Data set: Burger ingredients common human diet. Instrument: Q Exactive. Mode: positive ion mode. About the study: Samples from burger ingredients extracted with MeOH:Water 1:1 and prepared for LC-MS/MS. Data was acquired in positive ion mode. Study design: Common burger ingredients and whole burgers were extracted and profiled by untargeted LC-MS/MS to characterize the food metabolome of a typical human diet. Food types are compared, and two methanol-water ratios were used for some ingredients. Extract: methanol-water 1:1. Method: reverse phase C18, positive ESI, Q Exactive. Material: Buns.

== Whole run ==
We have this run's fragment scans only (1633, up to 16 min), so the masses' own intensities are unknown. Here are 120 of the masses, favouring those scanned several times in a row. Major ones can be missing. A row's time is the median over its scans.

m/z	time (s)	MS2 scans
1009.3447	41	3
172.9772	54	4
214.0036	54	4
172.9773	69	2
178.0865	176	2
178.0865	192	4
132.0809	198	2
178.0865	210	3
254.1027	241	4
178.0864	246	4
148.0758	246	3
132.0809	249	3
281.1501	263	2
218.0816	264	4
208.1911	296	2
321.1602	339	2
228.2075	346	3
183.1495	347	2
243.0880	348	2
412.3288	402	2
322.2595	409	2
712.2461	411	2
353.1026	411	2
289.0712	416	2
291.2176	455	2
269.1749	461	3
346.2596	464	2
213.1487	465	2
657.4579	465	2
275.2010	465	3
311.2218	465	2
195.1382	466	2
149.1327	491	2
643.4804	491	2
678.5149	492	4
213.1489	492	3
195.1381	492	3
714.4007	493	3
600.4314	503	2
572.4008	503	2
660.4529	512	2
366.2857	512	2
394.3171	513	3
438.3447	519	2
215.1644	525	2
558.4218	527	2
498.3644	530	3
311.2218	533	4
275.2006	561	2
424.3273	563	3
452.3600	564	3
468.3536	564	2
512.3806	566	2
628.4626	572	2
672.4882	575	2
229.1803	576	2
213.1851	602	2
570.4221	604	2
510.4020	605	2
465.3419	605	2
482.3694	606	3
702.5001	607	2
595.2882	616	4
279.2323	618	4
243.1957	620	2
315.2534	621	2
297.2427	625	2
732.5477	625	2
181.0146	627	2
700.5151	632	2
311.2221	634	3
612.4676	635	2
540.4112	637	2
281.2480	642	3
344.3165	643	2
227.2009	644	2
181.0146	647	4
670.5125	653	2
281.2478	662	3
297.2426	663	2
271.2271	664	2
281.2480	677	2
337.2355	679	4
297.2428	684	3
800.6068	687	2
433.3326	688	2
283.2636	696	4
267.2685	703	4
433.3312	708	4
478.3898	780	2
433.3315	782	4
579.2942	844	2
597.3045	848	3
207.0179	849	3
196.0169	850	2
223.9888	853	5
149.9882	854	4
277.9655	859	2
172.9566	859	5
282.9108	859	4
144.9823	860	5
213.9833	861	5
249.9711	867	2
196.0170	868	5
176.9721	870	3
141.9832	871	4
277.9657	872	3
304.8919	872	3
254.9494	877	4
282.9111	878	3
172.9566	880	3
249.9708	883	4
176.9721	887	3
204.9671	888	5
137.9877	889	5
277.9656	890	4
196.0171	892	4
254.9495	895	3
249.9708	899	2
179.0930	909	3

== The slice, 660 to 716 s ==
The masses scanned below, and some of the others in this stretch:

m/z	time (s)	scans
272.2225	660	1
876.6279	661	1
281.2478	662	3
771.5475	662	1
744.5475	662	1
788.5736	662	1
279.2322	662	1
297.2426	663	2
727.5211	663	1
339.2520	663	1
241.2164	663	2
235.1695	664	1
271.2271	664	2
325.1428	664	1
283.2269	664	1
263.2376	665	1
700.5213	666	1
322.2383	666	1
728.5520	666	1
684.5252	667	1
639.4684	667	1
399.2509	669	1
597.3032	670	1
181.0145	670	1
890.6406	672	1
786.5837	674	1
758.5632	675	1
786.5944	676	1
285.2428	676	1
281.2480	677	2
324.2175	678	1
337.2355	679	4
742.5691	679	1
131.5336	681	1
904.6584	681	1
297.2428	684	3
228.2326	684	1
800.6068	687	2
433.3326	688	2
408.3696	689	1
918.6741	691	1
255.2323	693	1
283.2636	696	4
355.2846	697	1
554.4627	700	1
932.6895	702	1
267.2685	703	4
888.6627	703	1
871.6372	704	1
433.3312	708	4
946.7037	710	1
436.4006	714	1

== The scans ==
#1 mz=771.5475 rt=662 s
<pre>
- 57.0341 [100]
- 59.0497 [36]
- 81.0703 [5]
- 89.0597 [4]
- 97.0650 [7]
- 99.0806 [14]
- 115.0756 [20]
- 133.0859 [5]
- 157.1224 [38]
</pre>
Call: Best ion formula, uncertain: C39H79O14+. This ion alone may not settle the call.
Fragment ions: 57.0341 C3H5O+; 59.0497 C3H7O+; 81.0703 C6H9+; 89.0597 C4H9O2+; 97.0650 C6H9O+; 99.0806 C6H11O+; 115.0756 C6H11O2+; 133.0859 C6H13O3+; 157.1224 C9H17O2+

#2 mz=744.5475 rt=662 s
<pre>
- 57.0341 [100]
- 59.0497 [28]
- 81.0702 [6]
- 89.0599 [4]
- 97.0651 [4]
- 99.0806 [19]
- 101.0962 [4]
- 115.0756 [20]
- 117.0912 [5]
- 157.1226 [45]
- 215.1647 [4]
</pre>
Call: Best ion formula, uncertain: C37H78NO13+.
Fragment ions: 57.0341 C3H5O+; 59.0497 C3H7O+; 81.0702 C6H9+; 89.0599 C4H9O2+; 97.0651 C6H9O+; 99.0806 C6H11O+; 101.0962 C6H13O+; 115.0756 C6H11O2+; 117.0912 C6H13O2+; 157.1226 C9H17O2+; 215.1647 C12H23O3+

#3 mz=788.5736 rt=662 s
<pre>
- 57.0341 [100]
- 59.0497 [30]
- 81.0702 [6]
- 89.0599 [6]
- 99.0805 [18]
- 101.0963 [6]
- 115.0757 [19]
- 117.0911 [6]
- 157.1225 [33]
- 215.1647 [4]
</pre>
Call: Likely formula C39H78O14 ([M+NH4]+, ion C39H82NO14+).
Fragment ions: 57.0341 C3H5O+; 59.0497 C3H7O+; 81.0702 C6H9+; 89.0599 C4H9O2+; 99.0805 C6H11O+; 101.0963 C6H13O+; 115.0757 C6H11O2+; 117.0911 C6H13O2+; 157.1225 C9H17O2+; 215.1647 C12H23O3+
Ranked candidates for C39H78O14 [M+NH4]+: 0.05 CC(O)COC(C)COC(C)COC(C)COC(C)COC(C)COC(C)COC(C)COC(C)COC(C)COC(C)COC(C)COCC1CO1 (in silico); 0.04 CC(CO)OCC(C)OCC(C)OCC(C)OCC(C)OCC(C)OCC(C)OCC(C)OCC(C)OCC(C)OCC(C)OCC(C)OCC1CO1 (in silico); 0.04 C=CCOC(C)COC(C)COC(C)COC(C)COC(C)COC(C)COC(C)COC(C)COC(C)COC(C)COC(C)COC(CO)CO (in silico); 0.87 something else

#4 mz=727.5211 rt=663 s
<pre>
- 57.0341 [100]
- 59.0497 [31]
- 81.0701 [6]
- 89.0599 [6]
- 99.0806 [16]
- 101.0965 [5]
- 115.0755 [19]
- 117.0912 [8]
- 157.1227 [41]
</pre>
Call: Tentative formulas, best first: C37H75O13+, score 0.63; C50H67N2O2+, score 0.08. Top candidate: [M+H]+ of C37H74O13. Under C37H75O13+: peaks explained: 157.1227 C9H17O2+, 117.0912 C6H13O2+, 115.0755 C6H11O2+, 101.0965 C6H13O+, 99.0806 C6H11O+, 89.0599 C4H9O2+, 81.0701 C6H9+, 59.0497 C3H7O+, 57.0341 C3H5O+.

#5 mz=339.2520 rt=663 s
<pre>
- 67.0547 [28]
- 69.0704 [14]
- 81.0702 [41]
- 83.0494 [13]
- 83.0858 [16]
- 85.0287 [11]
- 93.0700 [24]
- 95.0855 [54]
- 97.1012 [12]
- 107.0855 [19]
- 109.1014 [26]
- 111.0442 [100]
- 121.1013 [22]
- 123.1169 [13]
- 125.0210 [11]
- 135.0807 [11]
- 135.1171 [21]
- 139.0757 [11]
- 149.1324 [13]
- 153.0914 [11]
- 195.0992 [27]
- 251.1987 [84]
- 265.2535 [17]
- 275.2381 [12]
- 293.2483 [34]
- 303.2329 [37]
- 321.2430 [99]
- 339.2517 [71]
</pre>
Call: Best ion formula, uncertain: C18H36NaO4+. This ion alone may not settle the call.
Fragment ions: 67.0547 C5H7+; 69.0704 C5H9+; 81.0702 C6H9+; 83.0494 C5H7O+; 83.0858 C6H11+; 85.0287 C4H5O2+; 93.0700 C7H9+; 95.0855 C7H11+; 97.1012 C7H13+; 107.0855 C8H11+; 109.1014 C8H13+; 111.0442 C6H7O2+; 121.1013 C9H13+; 123.1169 C9H15+; 125.0210 C4H6NaO3+; 135.0807 C9H11O+; 135.1171 C10H15+; 139.0757 C8H11O2+; 149.1324 C11H17+; 153.0914 C9H13O2+; 195.0992 C9H16NaO3+; 251.1987 C14H28NaO2+; 265.2535 C18H33O+; 339.2517 C18H36NaO4+ (precursor)

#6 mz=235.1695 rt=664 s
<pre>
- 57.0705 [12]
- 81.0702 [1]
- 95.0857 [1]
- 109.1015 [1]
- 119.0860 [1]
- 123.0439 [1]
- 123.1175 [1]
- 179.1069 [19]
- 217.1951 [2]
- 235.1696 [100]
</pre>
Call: [M+H]+ of C15H22O2, probably 3,5-Ditert-butyl-4-hydroxybenzaldehyde, CC(C)(C)c1cc(C=O)cc(C(C)(C)C)c1O.
Fragment ions: 57.0705 C4H9+ from *C(C)(C)C; 81.0702 C6H9+; 95.0857 C7H11+; 109.1015 C8H13+; 119.0860 C9H11+; 123.0439 C7H7O2+; 123.1175 C9H15+; 179.1069 C11H15O2+ from *c1cc(C=O)cc(C(C)(C)C)c1O; 235.1696 C15H23O2+ (precursor)
Ranked candidates for C15H22O2 [M+H]+: 0.87 3,5-Ditert-butyl-4-hydroxybenzaldehyde, CC(C)(C)c1cc(C=O)cc(C(C)(C)C)c1O; 0.06 3,5-Di-tert-butylsalicylaldehyde, CC(C)(C)c1cc(C=O)c(O)c(C(C)(C)C)c1; 0.07 something else

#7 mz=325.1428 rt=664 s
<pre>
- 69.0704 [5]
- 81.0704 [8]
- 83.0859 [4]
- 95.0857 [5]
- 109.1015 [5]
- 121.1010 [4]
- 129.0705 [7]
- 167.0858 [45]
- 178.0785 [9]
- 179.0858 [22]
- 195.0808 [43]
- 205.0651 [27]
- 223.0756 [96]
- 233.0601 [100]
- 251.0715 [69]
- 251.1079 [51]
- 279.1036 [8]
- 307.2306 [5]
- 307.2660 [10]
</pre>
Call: Likely formula C20H20O4 ([M+H]+, ion C20H21O4+).
Fragment ions: 69.0704 C5H9+; 81.0704 C6H9+; 83.0859 C6H11+; 95.0857 C7H11+; 109.1015 C8H13+; 121.1010 C9H13+; 129.0705 C10H9+; 167.0858 C13H11+; 179.0858 C14H11+; 195.0808 C14H11O+; 205.0651 C15H9O+; 223.0756 C15H11O2+; 251.0715 C16H11O3+; 251.1079 C17H15O2+
Ranked candidates for C20H20O4 [M+H]+: 0.34 diethyl (E)-2,3-diphenylbut-2-enedioate, CCOC(=O)C(=C(C(=O)OCC)c1ccccc1)c1ccccc1; 0.66 something else

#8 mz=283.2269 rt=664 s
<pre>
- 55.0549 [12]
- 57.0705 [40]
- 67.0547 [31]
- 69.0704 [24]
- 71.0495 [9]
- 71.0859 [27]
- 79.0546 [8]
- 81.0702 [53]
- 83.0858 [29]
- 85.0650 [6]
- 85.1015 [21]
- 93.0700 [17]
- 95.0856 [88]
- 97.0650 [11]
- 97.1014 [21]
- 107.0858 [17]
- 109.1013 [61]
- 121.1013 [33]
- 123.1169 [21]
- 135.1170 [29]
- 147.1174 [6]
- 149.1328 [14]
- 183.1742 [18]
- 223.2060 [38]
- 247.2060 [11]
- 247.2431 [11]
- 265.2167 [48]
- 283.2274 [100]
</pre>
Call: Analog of FA 16:1; mass difference +27.9949, +CO. That gives C17H30O3 ([M+H]+). Treat the relationship as a lead only.
Fragment ions: 55.0549 C4H7+; 57.0705 C4H9+; 67.0547 C5H7+; 69.0704 C5H9+; 71.0495 C4H7O+; 71.0859 C5H11+; 79.0546 C6H7+; 81.0702 C6H9+; 83.0858 C6H11+; 85.0650 C5H9O+; 85.1015 C6H13+; 93.0700 C7H9+; 95.0856 C7H11+; 97.0650 C6H9O+; 97.1014 C7H13+; 107.0858 C8H11+; 109.1013 C8H13+; 121.1013 C9H13+; 123.1169 C9H15+; 135.1170 C10H15+; 149.1328 C11H17+; 247.2060 C17H27O+; 265.2167 C17H29O2+; 283.2274 C17H31O3+ (precursor)

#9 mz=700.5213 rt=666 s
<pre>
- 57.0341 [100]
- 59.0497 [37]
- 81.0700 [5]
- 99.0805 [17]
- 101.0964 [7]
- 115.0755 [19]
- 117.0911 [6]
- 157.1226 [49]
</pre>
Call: Likely formula C35H70O12 ([M+NH4]+, ion C35H74NO12+).
Fragment ions: 57.0341 C3H5O+; 59.0497 C3H7O+; 81.0700 C6H9+; 99.0805 C6H11O+; 101.0964 C6H13O+; 115.0755 C6H11O2+; 117.0911 C6H13O2+; 157.1226 C9H17O2+

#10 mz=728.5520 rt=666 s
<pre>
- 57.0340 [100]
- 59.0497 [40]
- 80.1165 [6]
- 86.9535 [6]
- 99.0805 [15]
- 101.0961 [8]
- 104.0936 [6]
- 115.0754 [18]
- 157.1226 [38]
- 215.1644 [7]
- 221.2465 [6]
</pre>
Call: Tentative formulas, best first: C37H78NO12+, score 0.54. Top candidate: [M+NH4]+ of C37H74O12. Under C37H78NO12+: fragments: 215.1644 C12H23O3+, 157.1226 C9H17O2+, 115.0754 C6H11O2+, 101.0961 C6H13O+, 99.0805 C6H11O+, 59.0497 C3H7O+, 57.0340 C3H5O+.

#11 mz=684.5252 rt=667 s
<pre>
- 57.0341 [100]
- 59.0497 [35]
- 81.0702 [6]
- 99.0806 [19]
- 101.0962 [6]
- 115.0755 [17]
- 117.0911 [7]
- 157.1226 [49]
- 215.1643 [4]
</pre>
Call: Likely formula C35H70O11 ([M+NH4]+, ion C35H74NO11+).
Fragment ions: 57.0341 C3H5O+; 59.0497 C3H7O+; 81.0702 C6H9+; 99.0806 C6H11O+; 101.0962 C6H13O+; 115.0755 C6H11O2+; 117.0911 C6H13O2+; 157.1226 C9H17O2+; 215.1643 C12H23O3+

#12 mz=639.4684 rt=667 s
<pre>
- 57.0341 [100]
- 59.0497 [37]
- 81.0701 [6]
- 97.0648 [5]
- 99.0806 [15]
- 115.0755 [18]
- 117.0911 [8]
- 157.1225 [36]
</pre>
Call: Best ion formula, uncertain: C33H67O11+.
Fragment ions: 57.0341 C3H5O+; 59.0497 C3H7O+; 81.0701 C6H9+; 97.0648 C6H9O+; 99.0806 C6H11O+; 115.0755 C6H11O2+; 117.0911 C6H13O2+; 157.1225 C9H17O2+
Ranked candidates: 0.08 PPG (11), CC(O)COC(C)COC(C)COC(C)COC(C)COC(C)COC(C)COC(C)COC(C)COC(C)COC(C)CO as [M+H-H2O]+; 0.06 C=CCOCC(C)OCC(C)OCC(C)OCC(C)OCC(C)OCC(C)OCC(C)OCC(C)OCC(C)OCC(C)O as [M+H]+ (in silico); 0.06 C=CCOC(C)COC(C)COC(C)COC(C)COC(C)COC(C)COC(C)COC(C)COC(C)COC(C)CO as [M+H]+ (in silico); 0.80 something else

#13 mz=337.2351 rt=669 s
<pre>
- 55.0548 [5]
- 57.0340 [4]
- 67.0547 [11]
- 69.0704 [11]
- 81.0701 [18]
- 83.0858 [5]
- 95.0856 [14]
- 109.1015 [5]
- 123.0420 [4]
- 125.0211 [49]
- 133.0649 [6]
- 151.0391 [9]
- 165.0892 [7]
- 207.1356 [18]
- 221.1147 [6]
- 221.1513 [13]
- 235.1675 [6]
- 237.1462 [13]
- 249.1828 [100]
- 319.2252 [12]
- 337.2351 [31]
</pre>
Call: Likely formula C18H34O4 ([M+Na]+, ion C18H34NaO4+). This ion alone may not settle the call.
Fragment ions: 55.0548 C4H7+; 57.0340 C3H5O+; 67.0547 C5H7+; 69.0704 C5H9+; 81.0701 C6H9+; 83.0858 C6H11+; 95.0856 C7H11+; 109.1015 C8H13+; 123.0420 C5H8NaO2+; 125.0211 C4H6NaO3+; 133.0649 C9H9O+; 165.0892 C8H14NaO2+; 207.1356 C11H20NaO2+; 221.1147 C11H18NaO3+; 221.1513 C12H22NaO2+; 235.1675 C13H24NaO2+; 237.1462 C12H22NaO3+; 249.1828 C14H26NaO2+; 319.2252 C18H32NaO3+; 337.2351 C18H34NaO4+ (precursor)

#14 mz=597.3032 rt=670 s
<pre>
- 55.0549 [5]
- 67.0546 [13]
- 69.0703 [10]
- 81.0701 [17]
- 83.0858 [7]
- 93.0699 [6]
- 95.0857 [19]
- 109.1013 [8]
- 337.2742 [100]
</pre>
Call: Probably LPI 18:2, C27H49O12P, as [M+H]+.
Fragment ions: 55.0549 C4H7+; 67.0546 C5H7+; 69.0703 C5H9+; 81.0701 C6H9+; 83.0858 C6H11+; 93.0699 C7H9+; 95.0857 C7H11+; 109.1013 C8H13+; 337.2742 C21H37O3+

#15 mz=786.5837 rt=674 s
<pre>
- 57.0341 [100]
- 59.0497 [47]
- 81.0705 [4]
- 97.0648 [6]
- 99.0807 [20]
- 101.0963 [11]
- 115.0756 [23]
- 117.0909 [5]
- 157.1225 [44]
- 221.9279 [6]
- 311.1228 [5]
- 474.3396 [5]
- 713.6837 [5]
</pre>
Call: Low-mass fragments fit 157.1225 C9H17O2+, 117.0909 C6H13O2+, 115.0756 C6H11O2+, 101.0963 C6H13O+, 99.0807 C6H11O+, 97.0648 C6H9O+, 59.0497 C3H7O+, 57.0341 C3H5O+.

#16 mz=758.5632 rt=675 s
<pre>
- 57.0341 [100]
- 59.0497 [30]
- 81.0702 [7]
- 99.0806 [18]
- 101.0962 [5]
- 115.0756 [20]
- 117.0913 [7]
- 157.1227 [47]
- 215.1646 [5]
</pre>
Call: The ion is C38H80NO13+.
Fragment ions: 57.0341 C3H5O+; 59.0497 C3H7O+; 81.0702 C6H9+; 99.0806 C6H11O+; 101.0962 C6H13O+; 115.0756 C6H11O2+; 117.0913 C6H13O2+; 157.1227 C9H17O2+; 215.1646 C12H23O3+
Ranked candidates for C38H76O13 [M+NH4]+: 0.14 C=CCOC(C)COC(C)COC(C)COC(C)COC(C)COC(C)COC(C)COC(C)COC(C)COC(C)COC(C)COCCO (in silico); 0.06 C=COCC(C)OCC(C)OCC(C)OCC(C)OCC(C)OCC(C)OCC(C)OCC(C)OCC(C)OCC(C)OCC(C)OCC(C)O (in silico); 0.04 CCC(C)C(=O)OC(C)COC(C)COC(C)COC(C)COC(C)COC(C)COC(C)COC(C)COC(C)COC(C)COC(C)CO; 0.76 something else

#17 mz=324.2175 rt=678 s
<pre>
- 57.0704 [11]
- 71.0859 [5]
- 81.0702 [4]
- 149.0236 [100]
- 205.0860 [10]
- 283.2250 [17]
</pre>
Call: Likely formula C18H26O4 ([M+NH4]+, ion C18H30NO4+). Class: Benzene and substituted derivatives.
Fragment ions: 57.0704 C4H9+; 71.0859 C5H11+; 81.0702 C6H9+; 149.0236 C8H5O3+

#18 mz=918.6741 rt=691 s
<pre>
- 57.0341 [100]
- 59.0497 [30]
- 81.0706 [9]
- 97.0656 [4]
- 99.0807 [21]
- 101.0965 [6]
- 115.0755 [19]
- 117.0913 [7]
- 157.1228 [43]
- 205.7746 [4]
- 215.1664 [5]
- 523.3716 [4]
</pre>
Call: Low-mass fragments fit 157.1228 C9H17O2+, 117.0913 C6H13O2+, 115.0755 C6H11O2+, 101.0965 C6H13O+, 99.0807 C6H11O+, 81.0706 C6H9+, 59.0497 C3H7O+, 57.0341 C3H5O+.

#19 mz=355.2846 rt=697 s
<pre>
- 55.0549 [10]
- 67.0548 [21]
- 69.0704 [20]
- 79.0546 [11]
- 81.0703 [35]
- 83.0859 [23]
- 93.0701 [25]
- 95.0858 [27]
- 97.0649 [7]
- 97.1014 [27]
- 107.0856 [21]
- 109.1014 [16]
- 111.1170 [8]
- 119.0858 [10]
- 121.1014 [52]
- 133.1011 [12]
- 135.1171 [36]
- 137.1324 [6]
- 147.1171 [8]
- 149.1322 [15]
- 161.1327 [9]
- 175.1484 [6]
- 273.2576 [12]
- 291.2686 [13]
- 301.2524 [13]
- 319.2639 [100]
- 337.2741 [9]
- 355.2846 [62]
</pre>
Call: Level 3: related to the [M+H]+ ion of Acaranoic acid, CCCCCCCCCCC1CC(C(=O)O)C(C)C(=O)O1, with +C4H8 (+56.0626 Da). So [M+H]+ of C21H38O4. Most simply C4H8 more (longer chain), position undetermined. The scaffold is a hypothesis.
Fragment ions: 55.0549 C4H7+; 67.0548 C5H7+; 69.0704 C5H9+; 79.0546 C6H7+; 81.0703 C6H9+; 83.0859 C6H11+; 93.0701 C7H9+; 95.0858 C7H11+; 97.1014 C7H13+; 107.0856 C8H11+; 109.1014 C8H13+; 111.1170 C8H15+; 119.0858 C9H11+; 121.1014 C9H13+; 133.1011 C10H13+; 135.1171 C10H15+; 137.1324 C10H17+; 147.1171 C11H15+; 149.1322 C11H17+; 161.1327 C12H17+; 175.1484 C13H19+; 273.2576 C20H33+; 291.2686 C20H35O+; 301.2524 C21H33O+; 319.2639 C21H35O2+; 337.2741 C21H37O3+; 355.2846 C21H39O4+ (precursor)

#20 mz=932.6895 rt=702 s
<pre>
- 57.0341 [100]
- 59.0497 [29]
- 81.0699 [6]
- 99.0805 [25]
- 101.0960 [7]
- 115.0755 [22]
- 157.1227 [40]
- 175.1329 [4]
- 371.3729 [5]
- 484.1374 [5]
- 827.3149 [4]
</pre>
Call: Low-mass fragments fit 157.1227 C9H17O2+, 115.0755 C6H11O2+, 101.0960 C6H13O+, 99.0805 C6H11O+, 81.0699 C6H9+, 59.0497 C3H7O+, 57.0341 C3H5O+.

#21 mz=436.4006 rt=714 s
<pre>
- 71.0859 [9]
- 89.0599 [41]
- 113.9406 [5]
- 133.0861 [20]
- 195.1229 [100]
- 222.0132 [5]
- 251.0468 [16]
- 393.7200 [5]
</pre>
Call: Likely formula C24H50O5 ([M+NH4]+, ion C24H54NO5+). Class: Organooxygen compounds.
Fragment ions: 71.0859 C5H11+; 195.1229 C8H19O5+
Ranked candidates for C24H50O5 [M+NH4]+: 0.51 2-[2-[2-(2-hexadecoxyethoxy)ethoxy]ethoxy]ethanol, CCCCCCCCCCCCCCCCOCCOCCOCCOCCO; 0.49 something else

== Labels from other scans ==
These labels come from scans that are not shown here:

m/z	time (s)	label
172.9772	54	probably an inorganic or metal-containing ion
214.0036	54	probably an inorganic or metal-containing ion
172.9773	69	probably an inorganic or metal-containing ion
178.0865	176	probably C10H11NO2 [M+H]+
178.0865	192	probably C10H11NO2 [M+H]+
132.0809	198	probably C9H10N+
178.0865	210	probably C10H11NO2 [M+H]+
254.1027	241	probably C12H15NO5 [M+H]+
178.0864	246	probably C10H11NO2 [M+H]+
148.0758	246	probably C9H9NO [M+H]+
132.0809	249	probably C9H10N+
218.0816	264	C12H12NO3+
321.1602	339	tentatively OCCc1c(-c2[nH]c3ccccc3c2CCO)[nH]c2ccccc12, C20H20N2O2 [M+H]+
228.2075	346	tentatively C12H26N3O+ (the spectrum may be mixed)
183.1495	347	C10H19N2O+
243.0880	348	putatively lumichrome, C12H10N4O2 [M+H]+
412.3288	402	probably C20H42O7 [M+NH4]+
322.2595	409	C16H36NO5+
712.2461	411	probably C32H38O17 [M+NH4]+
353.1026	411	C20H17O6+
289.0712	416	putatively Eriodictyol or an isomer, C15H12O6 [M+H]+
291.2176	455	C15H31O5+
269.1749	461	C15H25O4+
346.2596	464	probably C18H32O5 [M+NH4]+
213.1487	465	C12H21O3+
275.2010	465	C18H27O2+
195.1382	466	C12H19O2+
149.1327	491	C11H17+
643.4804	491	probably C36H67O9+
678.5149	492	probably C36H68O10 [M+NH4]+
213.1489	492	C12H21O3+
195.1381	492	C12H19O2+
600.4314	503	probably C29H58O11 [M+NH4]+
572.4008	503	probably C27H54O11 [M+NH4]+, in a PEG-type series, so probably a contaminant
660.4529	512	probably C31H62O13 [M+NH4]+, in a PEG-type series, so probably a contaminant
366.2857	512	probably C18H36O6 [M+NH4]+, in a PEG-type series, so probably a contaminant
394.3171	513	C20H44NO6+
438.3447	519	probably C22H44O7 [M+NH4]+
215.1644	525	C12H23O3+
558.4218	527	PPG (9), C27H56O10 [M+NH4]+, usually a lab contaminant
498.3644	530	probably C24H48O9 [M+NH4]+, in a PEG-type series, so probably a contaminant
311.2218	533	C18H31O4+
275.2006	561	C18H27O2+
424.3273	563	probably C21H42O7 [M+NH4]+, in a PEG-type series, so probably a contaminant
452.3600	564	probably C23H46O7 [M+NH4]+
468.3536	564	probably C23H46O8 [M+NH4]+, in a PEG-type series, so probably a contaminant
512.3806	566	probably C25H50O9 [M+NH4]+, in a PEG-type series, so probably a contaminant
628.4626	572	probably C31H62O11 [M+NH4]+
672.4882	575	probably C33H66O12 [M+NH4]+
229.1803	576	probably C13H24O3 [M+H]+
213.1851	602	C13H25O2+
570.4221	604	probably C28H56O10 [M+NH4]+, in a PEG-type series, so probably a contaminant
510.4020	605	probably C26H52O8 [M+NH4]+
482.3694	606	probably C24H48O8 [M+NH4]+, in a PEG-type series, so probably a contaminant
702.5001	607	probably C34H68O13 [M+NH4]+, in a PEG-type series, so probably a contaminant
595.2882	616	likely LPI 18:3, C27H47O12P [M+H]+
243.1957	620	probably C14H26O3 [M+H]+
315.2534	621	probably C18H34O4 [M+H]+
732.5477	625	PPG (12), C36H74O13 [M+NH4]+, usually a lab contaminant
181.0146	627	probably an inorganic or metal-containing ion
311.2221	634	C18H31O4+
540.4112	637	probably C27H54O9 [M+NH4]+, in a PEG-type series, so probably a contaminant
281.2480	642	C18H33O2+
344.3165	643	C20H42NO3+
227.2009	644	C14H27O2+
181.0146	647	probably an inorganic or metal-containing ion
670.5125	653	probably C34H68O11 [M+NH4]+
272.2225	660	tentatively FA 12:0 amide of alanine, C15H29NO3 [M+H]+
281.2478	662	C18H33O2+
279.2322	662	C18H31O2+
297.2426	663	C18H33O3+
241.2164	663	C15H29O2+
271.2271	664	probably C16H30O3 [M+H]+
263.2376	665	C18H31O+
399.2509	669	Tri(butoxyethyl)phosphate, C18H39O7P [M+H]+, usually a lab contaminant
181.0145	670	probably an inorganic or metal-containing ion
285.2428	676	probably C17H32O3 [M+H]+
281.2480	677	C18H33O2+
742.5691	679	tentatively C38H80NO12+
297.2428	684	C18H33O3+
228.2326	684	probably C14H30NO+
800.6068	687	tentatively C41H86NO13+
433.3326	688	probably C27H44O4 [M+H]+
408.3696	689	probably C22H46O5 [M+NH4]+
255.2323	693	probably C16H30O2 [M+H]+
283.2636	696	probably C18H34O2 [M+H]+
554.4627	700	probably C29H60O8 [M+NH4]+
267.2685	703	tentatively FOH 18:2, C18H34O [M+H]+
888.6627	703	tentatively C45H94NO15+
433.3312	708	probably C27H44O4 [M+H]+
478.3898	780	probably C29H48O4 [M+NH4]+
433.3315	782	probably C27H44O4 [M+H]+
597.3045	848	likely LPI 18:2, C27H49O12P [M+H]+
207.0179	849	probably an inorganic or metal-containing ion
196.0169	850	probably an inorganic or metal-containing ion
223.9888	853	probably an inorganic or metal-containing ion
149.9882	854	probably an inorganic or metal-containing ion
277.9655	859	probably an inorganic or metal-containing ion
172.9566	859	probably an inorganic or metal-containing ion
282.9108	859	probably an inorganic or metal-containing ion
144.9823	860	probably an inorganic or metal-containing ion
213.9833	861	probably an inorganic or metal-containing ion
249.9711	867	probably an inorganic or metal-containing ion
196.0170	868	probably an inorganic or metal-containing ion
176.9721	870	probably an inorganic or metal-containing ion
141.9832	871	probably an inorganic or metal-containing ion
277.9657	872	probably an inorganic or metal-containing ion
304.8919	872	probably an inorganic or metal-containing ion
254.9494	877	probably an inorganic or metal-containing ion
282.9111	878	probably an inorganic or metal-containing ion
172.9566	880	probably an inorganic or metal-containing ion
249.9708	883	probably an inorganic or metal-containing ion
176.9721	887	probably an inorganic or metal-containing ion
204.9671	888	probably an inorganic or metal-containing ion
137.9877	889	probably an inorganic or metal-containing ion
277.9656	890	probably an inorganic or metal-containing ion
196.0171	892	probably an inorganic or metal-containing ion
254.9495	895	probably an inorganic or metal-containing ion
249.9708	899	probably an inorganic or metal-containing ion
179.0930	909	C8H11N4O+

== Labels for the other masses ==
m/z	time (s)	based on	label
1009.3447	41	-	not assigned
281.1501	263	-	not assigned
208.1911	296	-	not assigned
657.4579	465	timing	probably [2M+H]+ of the molecule that gives 346.2596 (C18H32O5)
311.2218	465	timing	probably [M+H-H2O]+ of the molecule that gives 346.2596 (C18H32O5)
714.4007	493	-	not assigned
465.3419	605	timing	probably [M+H]+ of the molecule that gives 482.3694 (C24H48O8), in a PEG-type series, so probably a contaminant
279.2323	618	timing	probably [M+H-2H2O]+ of the molecule that gives 315.2534 (C18H34O4)
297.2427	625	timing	probably [M+H-H2O]+ of the molecule that gives 315.2534 (C18H34O4)
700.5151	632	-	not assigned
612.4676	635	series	likely an ethoxylated polymer, in a series with steps of C2H4O
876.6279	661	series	likely an ethoxylated polymer, in a series with steps of C2H4O
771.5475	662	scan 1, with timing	probably [M+H]+ of the molecule that gives 788.5736 (C39H78O14), in a PEG-type series, so probably a contaminant
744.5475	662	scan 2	tentatively C37H78NO13+, in a PEG-type series, so probably a contaminant
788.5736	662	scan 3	probably C39H78O14 [M+NH4]+, in a PEG-type series, so probably a contaminant
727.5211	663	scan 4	not assigned
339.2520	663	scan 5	tentatively C18H36NaO4+
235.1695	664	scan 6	likely 3,5-Ditert-butyl-4-hydroxybenzaldehyde, C15H22O2 [M+H]+, usually a lab contaminant
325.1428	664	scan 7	probably C20H20O4 [M+H]+
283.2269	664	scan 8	probably C17H30O3 [M+H]+
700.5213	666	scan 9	probably C35H70O12 [M+NH4]+, in a PEG-type series, so probably a contaminant
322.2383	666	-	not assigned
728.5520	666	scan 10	not assigned
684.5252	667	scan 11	probably C35H70O11 [M+NH4]+
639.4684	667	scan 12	tentatively C33H67O11+
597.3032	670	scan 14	likely LPI 18:2, C27H49O12P [M+H]+
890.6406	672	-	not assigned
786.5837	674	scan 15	not assigned
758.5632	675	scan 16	C38H80NO13+
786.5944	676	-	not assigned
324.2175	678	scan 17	probably C18H26O4 [M+NH4]+
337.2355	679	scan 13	probably C18H34O4 [M+Na]+
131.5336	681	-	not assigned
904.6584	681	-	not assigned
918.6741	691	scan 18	not assigned
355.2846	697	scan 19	probably C21H38O4 [M+H]+
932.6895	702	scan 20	not assigned
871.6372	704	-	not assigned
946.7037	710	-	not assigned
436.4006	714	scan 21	probably C24H50O5 [M+NH4]+
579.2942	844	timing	probably [M+H-H2O]+ of the molecule that gives 597.3045 (likely LPI 18:2)

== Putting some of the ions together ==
- At 464 s, 3 masses probably come from one molecule, C18H32O5: 346.2596 [M+NH4]+, 311.2218 [M+H-H2O]+ and 657.4579 [2M+H]+.
- At 606 s, 2 masses probably come from one molecule, C24H48O8, in a PEG-type series, so probably a contaminant: 482.3694 [M+NH4]+ and 465.3419 [M+H]+.
- At 621 s, 3 masses probably come from one molecule, C18H34O4: 315.2534 [M+H]+, 297.2427 [M+H-H2O]+ and 279.2323 [M+H-2H2O]+.
- At 662 s, 2 masses probably come from one molecule, C39H78O14, in a PEG-type series, so probably a contaminant: 788.5736 [M+NH4]+ and 771.5475 [M+H]+.
- At 848 s, 2 masses probably come from one molecule, likely LPI 18:2 (C27H49O12P): 597.3045 [M+H]+ and 579.2942 [M+H-H2O]+.